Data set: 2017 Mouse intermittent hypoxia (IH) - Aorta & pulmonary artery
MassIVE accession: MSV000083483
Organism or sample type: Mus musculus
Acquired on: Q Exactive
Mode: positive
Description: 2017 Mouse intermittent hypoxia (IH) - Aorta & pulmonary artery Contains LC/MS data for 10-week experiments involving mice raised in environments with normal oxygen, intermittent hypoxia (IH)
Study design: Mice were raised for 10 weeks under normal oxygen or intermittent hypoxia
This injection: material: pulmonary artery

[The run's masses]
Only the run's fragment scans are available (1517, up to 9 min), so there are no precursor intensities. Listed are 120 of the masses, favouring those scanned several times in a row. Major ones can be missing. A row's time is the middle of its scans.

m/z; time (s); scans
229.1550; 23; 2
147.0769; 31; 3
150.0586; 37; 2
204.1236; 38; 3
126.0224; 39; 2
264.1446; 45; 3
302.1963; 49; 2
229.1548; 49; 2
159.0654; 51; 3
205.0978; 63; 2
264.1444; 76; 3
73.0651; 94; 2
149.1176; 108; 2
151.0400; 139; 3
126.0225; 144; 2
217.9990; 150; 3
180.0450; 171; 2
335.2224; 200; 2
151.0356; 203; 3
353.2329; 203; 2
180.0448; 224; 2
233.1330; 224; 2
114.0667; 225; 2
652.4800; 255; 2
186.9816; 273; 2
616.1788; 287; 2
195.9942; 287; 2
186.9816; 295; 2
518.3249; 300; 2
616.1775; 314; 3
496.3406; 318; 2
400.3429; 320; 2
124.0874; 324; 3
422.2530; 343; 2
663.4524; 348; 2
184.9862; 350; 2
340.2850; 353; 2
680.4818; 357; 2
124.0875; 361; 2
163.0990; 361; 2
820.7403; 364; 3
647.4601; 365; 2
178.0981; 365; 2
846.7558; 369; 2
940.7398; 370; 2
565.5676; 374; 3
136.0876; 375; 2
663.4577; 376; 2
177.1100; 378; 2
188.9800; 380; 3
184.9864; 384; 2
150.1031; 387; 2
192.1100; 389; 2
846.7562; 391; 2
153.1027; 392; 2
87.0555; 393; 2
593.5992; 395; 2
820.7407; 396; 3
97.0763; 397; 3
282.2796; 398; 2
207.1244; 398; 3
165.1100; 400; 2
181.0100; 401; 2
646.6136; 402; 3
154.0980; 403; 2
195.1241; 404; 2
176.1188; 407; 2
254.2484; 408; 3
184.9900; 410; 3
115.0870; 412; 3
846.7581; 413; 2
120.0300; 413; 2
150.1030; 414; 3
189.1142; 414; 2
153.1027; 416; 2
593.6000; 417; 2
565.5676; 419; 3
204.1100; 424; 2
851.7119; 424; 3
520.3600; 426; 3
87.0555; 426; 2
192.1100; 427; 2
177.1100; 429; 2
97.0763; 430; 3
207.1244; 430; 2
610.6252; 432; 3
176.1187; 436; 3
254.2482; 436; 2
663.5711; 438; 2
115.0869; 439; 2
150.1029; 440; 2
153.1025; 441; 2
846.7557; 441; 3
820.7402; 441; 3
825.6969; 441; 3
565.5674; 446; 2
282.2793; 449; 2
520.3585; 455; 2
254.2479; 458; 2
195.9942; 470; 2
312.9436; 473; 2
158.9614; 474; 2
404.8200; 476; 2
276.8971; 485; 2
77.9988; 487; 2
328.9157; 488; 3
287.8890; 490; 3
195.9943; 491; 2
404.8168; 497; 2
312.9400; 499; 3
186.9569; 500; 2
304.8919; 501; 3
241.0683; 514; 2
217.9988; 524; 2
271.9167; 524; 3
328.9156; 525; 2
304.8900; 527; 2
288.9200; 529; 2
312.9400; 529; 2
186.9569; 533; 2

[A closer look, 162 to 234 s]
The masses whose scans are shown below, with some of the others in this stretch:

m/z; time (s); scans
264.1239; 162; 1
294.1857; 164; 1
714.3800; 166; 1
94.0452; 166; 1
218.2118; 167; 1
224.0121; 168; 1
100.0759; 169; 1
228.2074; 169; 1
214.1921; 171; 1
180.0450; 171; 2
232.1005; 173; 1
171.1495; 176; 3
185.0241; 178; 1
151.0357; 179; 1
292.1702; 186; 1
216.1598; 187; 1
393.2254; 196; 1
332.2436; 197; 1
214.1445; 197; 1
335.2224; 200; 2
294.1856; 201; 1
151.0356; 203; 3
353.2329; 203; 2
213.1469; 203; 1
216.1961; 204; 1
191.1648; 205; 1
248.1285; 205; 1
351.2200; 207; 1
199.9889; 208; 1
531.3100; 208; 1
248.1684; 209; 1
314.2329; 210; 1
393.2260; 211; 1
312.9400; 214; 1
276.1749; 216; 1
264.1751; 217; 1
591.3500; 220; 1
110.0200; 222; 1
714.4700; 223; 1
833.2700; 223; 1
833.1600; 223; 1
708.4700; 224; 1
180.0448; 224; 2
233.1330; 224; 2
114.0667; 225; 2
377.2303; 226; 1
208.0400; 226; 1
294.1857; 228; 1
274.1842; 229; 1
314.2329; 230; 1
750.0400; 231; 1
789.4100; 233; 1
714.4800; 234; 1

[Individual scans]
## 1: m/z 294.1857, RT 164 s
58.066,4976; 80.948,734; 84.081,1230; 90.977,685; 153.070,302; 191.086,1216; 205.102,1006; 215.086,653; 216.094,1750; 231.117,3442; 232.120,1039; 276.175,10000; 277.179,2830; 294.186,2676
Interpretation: Likely E-10-Hydroxyamitriptyline, CN(C)CCC=C1c2ccccc2CC(O)c2ccccc21 (C20H23NO, [M+H]+). (p = 0.72). Class: Dibenzocycloheptenes.
Candidates for C20H23NO [M+H]+, with the chance of each: E-10-Hydroxyamitriptyline, CN(C)CCC=C1c2ccccc2CC(O)c2ccccc21, p=0.72; CN(C)CCCC1(O)c2ccccc2C=Cc2ccccc21, p=0.05; not listed, p=0.23
Fragment ions: 294.186 C20H24NO+ precursor; 276.175 C20H22N+ loss of H2O; 231.117 C18H15+; 216.094 C17H12+•; 205.102 C16H13+ loss of C4H11NO; 191.086 C15H11+; 84.081 C5H10N+; 58.066 C3H8N+ dimethyliminium

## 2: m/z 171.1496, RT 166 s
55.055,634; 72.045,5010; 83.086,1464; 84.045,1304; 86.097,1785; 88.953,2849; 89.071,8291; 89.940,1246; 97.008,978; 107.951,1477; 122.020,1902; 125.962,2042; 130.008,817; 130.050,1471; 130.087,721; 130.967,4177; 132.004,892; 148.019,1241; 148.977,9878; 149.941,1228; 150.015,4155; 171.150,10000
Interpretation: Ion formula C9H19N2O+; adduct and structure open. Much of the strong signal is not assigned to this ion.

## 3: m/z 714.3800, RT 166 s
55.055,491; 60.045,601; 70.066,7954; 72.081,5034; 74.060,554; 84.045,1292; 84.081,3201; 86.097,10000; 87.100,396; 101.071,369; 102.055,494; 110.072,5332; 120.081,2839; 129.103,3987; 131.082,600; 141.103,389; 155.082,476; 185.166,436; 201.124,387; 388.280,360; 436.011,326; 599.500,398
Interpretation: Fragments with one fitting formula: 131.082 C5H11N2O2+, 129.103 C6H13N2O+, 120.081 C8H10N+, 110.072 C5H8N3+, 86.097 C5H12N+, 84.081 C5H10N+, 84.045 C4H6NO+, 74.060 C3H8NO+, 72.081 C4H10N+, 70.066 C4H8N+, 60.045 C2H6NO+. Often a marker: 120.081 (phenylalanine immonium), 110.072 (histidine immonium), 86.097 (leucine or isoleucine immonium); isomers are possible.

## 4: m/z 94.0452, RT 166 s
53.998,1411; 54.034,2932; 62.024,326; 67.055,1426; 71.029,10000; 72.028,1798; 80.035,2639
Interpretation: No annotation.

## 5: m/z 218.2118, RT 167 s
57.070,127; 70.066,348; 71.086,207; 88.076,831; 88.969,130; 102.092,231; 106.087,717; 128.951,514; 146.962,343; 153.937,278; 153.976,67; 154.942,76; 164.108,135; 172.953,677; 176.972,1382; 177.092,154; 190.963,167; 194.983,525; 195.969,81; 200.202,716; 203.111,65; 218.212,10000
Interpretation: Ion formula C12H28NO2+; adduct and structure open.

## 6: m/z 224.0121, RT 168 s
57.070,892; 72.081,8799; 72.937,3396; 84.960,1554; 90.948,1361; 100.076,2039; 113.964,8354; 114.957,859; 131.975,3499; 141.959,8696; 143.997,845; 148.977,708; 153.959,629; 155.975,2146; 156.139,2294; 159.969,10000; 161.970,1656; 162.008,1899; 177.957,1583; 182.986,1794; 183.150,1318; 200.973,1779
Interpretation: Likely inorganic or metal-containing ion. (p = 0.80)

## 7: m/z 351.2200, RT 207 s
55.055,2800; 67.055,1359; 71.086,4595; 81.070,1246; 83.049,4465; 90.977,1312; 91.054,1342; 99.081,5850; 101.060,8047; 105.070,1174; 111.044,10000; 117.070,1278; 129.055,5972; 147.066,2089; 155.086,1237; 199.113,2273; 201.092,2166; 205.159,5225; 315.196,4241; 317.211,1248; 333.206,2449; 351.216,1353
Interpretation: Fragments with one fitting formula: 147.066 C6H11O4+, 129.055 C6H9O3+, 117.070 C9H9+, 111.044 C6H7O2+, 105.070 C8H9+, 101.060 C5H9O2+, 99.081 C6H11O+, 91.054 C7H7+, 83.049 C5H7O+, 81.070 C6H9+, 71.086 C5H11+, 67.055 C5H7+, 55.055 C4H7+. Candidate ion formulas, none certain: C17H35O5S+, score 0.20.

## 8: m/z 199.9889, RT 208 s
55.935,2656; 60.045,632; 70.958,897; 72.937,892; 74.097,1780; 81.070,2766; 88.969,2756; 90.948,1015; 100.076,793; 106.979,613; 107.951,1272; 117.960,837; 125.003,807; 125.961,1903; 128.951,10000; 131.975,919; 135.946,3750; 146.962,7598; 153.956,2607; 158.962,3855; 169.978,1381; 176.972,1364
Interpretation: Likely inorganic or metal-containing ion. (p = 0.80)

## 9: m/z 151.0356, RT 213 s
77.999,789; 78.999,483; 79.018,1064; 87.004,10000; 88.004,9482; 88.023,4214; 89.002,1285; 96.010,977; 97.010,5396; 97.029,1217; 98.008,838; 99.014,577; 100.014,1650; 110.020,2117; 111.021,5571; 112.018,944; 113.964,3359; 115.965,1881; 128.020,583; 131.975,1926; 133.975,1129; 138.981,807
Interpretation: Fragments with one fitting formula: 97.029 C5H5O2+.

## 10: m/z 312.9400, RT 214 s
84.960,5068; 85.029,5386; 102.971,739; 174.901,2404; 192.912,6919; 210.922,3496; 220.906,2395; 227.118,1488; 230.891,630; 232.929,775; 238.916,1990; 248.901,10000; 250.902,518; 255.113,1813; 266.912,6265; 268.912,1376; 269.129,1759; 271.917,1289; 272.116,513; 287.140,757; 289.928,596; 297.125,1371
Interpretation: Likely inorganic or metal-containing ion. (p = 0.80)

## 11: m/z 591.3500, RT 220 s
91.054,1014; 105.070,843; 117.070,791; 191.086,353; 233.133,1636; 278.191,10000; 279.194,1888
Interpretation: Fragments with one fitting formula: 117.070 C9H9+, 105.070 C8H9+, 91.054 C7H7+.

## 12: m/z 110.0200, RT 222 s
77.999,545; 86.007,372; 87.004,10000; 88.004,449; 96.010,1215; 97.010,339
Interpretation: Likely inorganic or metal-containing ion. This scan alone may not settle the call. (p = 0.90)

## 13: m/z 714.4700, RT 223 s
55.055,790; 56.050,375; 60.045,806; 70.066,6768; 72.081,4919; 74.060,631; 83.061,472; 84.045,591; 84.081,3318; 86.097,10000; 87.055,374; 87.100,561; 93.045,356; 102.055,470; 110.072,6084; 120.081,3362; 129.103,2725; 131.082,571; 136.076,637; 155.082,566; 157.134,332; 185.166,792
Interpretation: Fragments with one fitting formula: 155.082 C7H11N2O2+, 136.076 C8H10NO+, 131.082 C5H11N2O2+, 129.103 C6H13N2O+, 120.081 C8H10N+, 110.072 C5H8N3+, 86.097 C5H12N+, 84.081 C5H10N+, 84.045 C4H6NO+, 74.060 C3H8NO+, 72.081 C4H10N+, 70.066 C4H8N+, 60.045 C2H6NO+, 55.055 C4H7+. Often a marker: 120.081 (phenylalanine immonium), 110.072 (histidine immonium), 86.097 (leucine or isoleucine immonium); isomers are possible. Candidate ion formulas, none certain: C40H64N3O8+, score 0.11.

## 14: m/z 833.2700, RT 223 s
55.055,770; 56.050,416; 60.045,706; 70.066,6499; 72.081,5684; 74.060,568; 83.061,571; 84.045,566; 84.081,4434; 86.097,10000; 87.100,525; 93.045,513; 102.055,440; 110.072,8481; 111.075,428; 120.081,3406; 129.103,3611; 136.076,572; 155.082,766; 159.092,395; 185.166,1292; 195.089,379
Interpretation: Fragments with one fitting formula: 155.082 C7H11N2O2+, 136.076 C8H10NO+, 129.103 C6H13N2O+, 120.081 C8H10N+, 110.072 C5H8N3+, 93.045 C5H5N2+, 86.097 C5H12N+, 84.081 C5H10N+, 84.045 C4H6NO+, 83.061 C4H7N2+, 74.060 C3H8NO+, 72.081 C4H10N+, 70.066 C4H8N+, 60.045 C2H6NO+, 55.055 C4H7+. Often a marker: 120.081 (phenylalanine immonium), 110.072 (histidine immonium), 86.097 (leucine or isoleucine immonium); isomers are possible.

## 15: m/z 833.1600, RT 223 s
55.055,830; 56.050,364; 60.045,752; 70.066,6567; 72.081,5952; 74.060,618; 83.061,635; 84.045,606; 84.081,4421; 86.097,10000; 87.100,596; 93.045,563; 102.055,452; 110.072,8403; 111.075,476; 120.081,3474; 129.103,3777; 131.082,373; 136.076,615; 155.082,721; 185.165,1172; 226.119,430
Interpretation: Fragments with one fitting formula: 155.082 C7H11N2O2+, 136.076 C8H10NO+, 129.103 C6H13N2O+, 120.081 C8H10N+, 110.072 C5H8N3+, 93.045 C5H5N2+, 86.097 C5H12N+, 84.081 C5H10N+, 84.045 C4H6NO+, 83.061 C4H7N2+, 74.060 C3H8NO+, 72.081 C4H10N+, 70.066 C4H8N+, 60.045 C2H6NO+, 55.055 C4H7+. Often a marker: 120.081 (phenylalanine immonium), 110.072 (histidine immonium), 86.097 (leucine or isoleucine immonium); isomers are possible.

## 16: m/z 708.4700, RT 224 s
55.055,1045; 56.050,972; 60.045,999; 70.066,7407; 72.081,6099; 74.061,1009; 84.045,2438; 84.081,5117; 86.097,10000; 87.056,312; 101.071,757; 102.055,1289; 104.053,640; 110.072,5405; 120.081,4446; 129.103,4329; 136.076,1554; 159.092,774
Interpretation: Fragments with one fitting formula: 159.092 C10H11N2+, 136.076 C8H10NO+, 129.103 C6H13N2O+, 120.081 C8H10N+, 110.072 C5H8N3+, 102.055 C4H8NO2+, 101.071 C4H9N2O+, 86.097 C5H12N+, 84.081 C5H10N+, 84.045 C4H6NO+, 74.061 C3H8NO+, 72.081 C4H10N+, 70.066 C4H8N+, 60.045 C2H6NO+, 56.050 C3H6N+, 55.055 C4H7+. Often a marker: 136.076 (tyrosine immonium), 120.081 (phenylalanine immonium), 110.072 (histidine immonium); isomers are possible.

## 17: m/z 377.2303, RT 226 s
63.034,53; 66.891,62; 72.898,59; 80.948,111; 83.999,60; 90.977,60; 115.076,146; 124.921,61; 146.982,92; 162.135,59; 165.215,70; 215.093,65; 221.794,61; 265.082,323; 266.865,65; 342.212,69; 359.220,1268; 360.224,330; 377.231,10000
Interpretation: Likely formula C20H34O5 ([M+Na]+, ion C20H34NaO5+). (p = 0.81).
Candidates for C20H34O5 [M+Na]+, with the chance of each: dinoprost, CCCCCC(O)C=CC1C(O)CC(O)C1CC=CCCCC(=O)O, p=0.09; alprostadil, CCCCCC(O)C=CC1C(O)CC(=O)C1CCCCCCC(=O)O, p=0.04; not listed, p=0.87
Fragment ions: 377.231 C20H34NaO5+ precursor; 359.220 C20H32NaO4+ loss of H2O; 215.093 C10H15O5+; 115.076 C6H11O2+

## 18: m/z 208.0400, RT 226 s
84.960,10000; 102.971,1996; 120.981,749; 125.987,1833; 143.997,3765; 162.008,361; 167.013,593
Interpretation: Probably not a sample metabolite as such: calcium adduct ion, CaC7H10N3O2+. (p = 0.80)

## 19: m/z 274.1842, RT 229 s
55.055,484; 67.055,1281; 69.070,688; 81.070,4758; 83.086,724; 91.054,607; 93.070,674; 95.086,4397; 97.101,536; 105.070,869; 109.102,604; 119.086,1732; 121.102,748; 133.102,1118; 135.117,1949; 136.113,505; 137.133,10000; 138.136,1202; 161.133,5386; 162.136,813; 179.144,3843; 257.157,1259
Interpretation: Tentative composition C14H28NO2S+. (p = 0.71).
Fragment ions: 257.157 C14H25O2S+ loss of NH3; 179.144 C12H19O+; 161.133 C12H17+; 137.133 C10H17+; 136.113 C9H14N+; 135.117 C10H15+; 133.102 C10H13+; 121.102 C9H13+; 119.086 C9H11+; 109.102 C8H13+; 105.070 C8H9+; 97.101 C7H13+; 95.086 C7H11+; 93.070 C7H9+; 91.054 C7H7+; 83.086 C6H11+; 81.070 C6H9+; 69.070 C5H9+; 67.055 C5H7+; 55.055 C4H7+

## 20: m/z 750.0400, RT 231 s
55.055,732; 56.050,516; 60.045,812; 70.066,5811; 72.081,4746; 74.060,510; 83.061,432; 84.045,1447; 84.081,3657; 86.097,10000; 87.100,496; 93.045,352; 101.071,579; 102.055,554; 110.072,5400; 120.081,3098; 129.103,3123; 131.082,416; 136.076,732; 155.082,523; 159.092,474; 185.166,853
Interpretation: Fragments with one fitting formula: 155.082 C7H11N2O2+, 136.076 C8H10NO+, 129.103 C6H13N2O+, 120.081 C8H10N+, 110.072 C5H8N3+, 102.055 C4H8NO2+, 101.071 C4H9N2O+, 86.097 C5H12N+, 84.081 C5H10N+, 84.045 C4H6NO+, 74.060 C3H8NO+, 72.081 C4H10N+, 70.066 C4H8N+, 60.045 C2H6NO+, 56.050 C3H6N+, 55.055 C4H7+. Often a marker: 120.081 (phenylalanine immonium), 110.072 (histidine immonium), 86.097 (leucine or isoleucine immonium); isomers are possible.

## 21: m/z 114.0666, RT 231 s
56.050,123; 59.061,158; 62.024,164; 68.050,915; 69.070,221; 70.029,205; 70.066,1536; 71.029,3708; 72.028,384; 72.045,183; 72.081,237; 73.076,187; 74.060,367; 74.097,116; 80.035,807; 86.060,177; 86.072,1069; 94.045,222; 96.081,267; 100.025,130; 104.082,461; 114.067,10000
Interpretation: Tentative composition C4H8N3O+.

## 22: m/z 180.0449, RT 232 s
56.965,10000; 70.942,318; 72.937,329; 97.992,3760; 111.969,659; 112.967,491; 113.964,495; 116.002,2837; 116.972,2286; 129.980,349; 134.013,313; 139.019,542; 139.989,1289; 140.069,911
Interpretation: Probably not a sample metabolite as such: calcium adduct ion, CaC6H10N3O+. (p = 0.52)

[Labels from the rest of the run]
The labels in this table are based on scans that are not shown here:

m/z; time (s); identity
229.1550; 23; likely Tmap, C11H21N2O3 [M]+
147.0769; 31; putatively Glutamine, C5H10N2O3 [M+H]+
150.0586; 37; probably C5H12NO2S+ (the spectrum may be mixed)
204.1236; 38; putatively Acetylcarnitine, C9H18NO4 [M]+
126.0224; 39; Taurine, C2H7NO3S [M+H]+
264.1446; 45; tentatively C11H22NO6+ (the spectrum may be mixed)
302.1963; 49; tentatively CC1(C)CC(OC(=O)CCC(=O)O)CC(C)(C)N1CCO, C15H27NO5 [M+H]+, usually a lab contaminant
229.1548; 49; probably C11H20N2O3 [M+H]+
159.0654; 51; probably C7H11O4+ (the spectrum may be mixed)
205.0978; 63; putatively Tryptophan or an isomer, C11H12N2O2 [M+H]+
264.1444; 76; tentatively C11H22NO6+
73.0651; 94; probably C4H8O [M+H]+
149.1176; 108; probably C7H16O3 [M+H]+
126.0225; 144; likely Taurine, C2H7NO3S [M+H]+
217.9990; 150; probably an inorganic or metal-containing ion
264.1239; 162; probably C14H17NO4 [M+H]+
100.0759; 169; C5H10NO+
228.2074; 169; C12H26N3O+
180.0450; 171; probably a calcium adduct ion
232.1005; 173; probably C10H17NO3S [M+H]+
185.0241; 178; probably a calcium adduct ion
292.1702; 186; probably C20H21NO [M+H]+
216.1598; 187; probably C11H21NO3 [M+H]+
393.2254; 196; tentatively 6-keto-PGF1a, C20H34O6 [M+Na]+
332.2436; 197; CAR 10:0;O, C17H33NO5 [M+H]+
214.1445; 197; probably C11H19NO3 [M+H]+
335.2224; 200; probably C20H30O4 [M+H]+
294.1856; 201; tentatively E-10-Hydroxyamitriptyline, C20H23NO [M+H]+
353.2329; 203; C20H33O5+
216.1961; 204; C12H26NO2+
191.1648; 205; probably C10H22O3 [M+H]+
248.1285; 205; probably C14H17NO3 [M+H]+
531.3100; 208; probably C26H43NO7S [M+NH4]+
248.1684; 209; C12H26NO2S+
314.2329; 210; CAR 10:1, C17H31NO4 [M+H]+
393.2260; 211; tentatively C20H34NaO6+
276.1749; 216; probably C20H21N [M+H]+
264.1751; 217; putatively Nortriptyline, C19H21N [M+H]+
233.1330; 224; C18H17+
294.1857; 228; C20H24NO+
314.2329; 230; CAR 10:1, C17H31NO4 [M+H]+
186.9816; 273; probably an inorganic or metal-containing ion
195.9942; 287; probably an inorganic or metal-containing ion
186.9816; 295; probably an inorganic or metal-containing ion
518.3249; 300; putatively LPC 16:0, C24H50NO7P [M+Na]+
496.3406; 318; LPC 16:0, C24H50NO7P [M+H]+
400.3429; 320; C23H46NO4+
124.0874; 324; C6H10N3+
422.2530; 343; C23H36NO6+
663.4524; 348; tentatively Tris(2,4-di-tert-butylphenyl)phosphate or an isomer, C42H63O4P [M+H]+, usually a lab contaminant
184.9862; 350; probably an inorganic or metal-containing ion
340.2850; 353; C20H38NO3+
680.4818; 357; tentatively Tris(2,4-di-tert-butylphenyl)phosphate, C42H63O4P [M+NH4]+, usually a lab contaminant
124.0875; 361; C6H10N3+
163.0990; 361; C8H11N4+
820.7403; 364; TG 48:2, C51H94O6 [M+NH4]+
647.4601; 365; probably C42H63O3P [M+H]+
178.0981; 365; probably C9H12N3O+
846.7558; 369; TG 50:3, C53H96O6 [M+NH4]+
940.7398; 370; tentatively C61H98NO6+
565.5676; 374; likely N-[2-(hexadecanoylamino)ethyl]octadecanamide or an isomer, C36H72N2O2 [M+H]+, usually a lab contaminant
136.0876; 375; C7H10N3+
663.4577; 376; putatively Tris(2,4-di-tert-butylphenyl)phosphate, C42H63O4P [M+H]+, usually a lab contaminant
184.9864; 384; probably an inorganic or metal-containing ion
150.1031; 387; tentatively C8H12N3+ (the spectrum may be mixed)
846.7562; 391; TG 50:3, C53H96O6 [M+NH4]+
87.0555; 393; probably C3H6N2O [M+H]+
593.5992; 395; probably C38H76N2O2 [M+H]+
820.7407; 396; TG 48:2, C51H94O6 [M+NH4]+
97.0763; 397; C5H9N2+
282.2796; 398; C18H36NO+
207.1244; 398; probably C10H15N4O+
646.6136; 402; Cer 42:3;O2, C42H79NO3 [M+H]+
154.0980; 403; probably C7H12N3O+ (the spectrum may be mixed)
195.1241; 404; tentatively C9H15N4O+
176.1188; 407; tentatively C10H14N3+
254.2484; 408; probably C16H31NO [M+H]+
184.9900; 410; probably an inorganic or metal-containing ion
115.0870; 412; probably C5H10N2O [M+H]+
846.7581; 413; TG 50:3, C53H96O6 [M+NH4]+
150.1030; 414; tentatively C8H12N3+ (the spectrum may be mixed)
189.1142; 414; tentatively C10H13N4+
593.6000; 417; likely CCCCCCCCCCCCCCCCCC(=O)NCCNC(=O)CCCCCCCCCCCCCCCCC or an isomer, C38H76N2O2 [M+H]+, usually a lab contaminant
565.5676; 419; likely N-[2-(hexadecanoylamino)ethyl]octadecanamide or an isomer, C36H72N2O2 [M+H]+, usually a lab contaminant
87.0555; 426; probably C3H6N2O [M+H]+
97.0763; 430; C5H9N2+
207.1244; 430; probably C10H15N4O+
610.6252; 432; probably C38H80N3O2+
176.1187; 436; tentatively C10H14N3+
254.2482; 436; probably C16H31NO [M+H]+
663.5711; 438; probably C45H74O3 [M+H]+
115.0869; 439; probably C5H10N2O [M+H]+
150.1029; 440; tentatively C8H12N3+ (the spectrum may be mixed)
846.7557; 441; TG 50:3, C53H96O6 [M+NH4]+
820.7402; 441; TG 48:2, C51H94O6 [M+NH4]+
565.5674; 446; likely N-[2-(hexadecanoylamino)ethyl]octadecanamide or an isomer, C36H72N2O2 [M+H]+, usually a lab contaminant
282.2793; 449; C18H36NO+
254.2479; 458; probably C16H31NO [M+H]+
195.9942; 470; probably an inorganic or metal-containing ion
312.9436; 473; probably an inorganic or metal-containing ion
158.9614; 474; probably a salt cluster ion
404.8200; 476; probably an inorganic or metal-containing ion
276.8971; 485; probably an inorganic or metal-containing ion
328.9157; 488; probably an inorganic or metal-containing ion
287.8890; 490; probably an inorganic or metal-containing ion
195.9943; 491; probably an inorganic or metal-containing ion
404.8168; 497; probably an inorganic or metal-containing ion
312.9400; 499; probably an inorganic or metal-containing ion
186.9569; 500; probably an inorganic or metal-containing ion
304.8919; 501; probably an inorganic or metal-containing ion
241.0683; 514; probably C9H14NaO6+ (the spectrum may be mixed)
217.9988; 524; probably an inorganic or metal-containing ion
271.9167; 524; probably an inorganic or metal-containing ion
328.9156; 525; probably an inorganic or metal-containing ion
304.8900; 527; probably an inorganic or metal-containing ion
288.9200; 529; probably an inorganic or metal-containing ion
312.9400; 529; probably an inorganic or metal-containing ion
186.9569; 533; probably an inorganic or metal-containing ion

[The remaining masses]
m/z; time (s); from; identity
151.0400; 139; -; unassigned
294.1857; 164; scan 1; likely E-10-Hydroxyamitriptyline, C20H23NO [M+H]+
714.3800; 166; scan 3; unassigned
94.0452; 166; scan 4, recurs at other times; unassigned (perhaps background, or a peak's tail)
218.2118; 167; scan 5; probably C12H28NO2+
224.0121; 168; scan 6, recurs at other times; probably an inorganic or metal-containing ion (perhaps background, or a peak's tail)
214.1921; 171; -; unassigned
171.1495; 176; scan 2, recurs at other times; probably C9H19N2O+ (the spectrum may be mixed) (perhaps background, or a peak's tail)
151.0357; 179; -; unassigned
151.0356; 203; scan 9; unassigned
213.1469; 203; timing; probably [M+Na]+ of the molecule that gives 191.1648 (C10H22O3)
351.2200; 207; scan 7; unassigned
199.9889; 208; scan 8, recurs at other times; probably an inorganic or metal-containing ion (perhaps background, or a peak's tail)
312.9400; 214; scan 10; probably an inorganic or metal-containing ion
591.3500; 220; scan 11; unassigned
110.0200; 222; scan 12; probably an inorganic or metal-containing ion
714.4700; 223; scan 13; unassigned
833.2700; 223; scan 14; unassigned
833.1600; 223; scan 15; unassigned
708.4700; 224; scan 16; unassigned
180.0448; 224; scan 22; probably a calcium adduct ion
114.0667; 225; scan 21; tentatively C4H8N3O+
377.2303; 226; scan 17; probably C20H34O5 [M+Na]+
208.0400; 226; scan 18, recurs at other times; probably a calcium adduct ion (perhaps background, or a peak's tail)
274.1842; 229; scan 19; tentatively C14H28NO2S+
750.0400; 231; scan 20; unassigned
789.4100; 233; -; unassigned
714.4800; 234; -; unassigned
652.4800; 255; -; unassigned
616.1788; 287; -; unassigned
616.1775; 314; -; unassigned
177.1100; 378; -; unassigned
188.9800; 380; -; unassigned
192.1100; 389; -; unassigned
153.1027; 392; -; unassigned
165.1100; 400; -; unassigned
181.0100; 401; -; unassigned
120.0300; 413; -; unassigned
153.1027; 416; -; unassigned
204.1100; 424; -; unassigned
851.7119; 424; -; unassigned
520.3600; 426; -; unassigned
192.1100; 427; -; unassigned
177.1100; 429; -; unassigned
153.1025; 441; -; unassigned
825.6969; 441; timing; probably [M+Na]+ of the molecule that gives 820.7402 (TG 48:2)
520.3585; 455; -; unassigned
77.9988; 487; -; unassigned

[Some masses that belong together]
- At 205 s, 2 masses probably come from one molecule, C10H22O3: 191.1648 [M+H]+ and 213.1469 [M+Na]+.
- At 441 s, 2 masses probably come from one molecule, TG 48:2 (C51H94O6): 820.7402 [M+NH4]+ and 825.6969 [M+Na]+.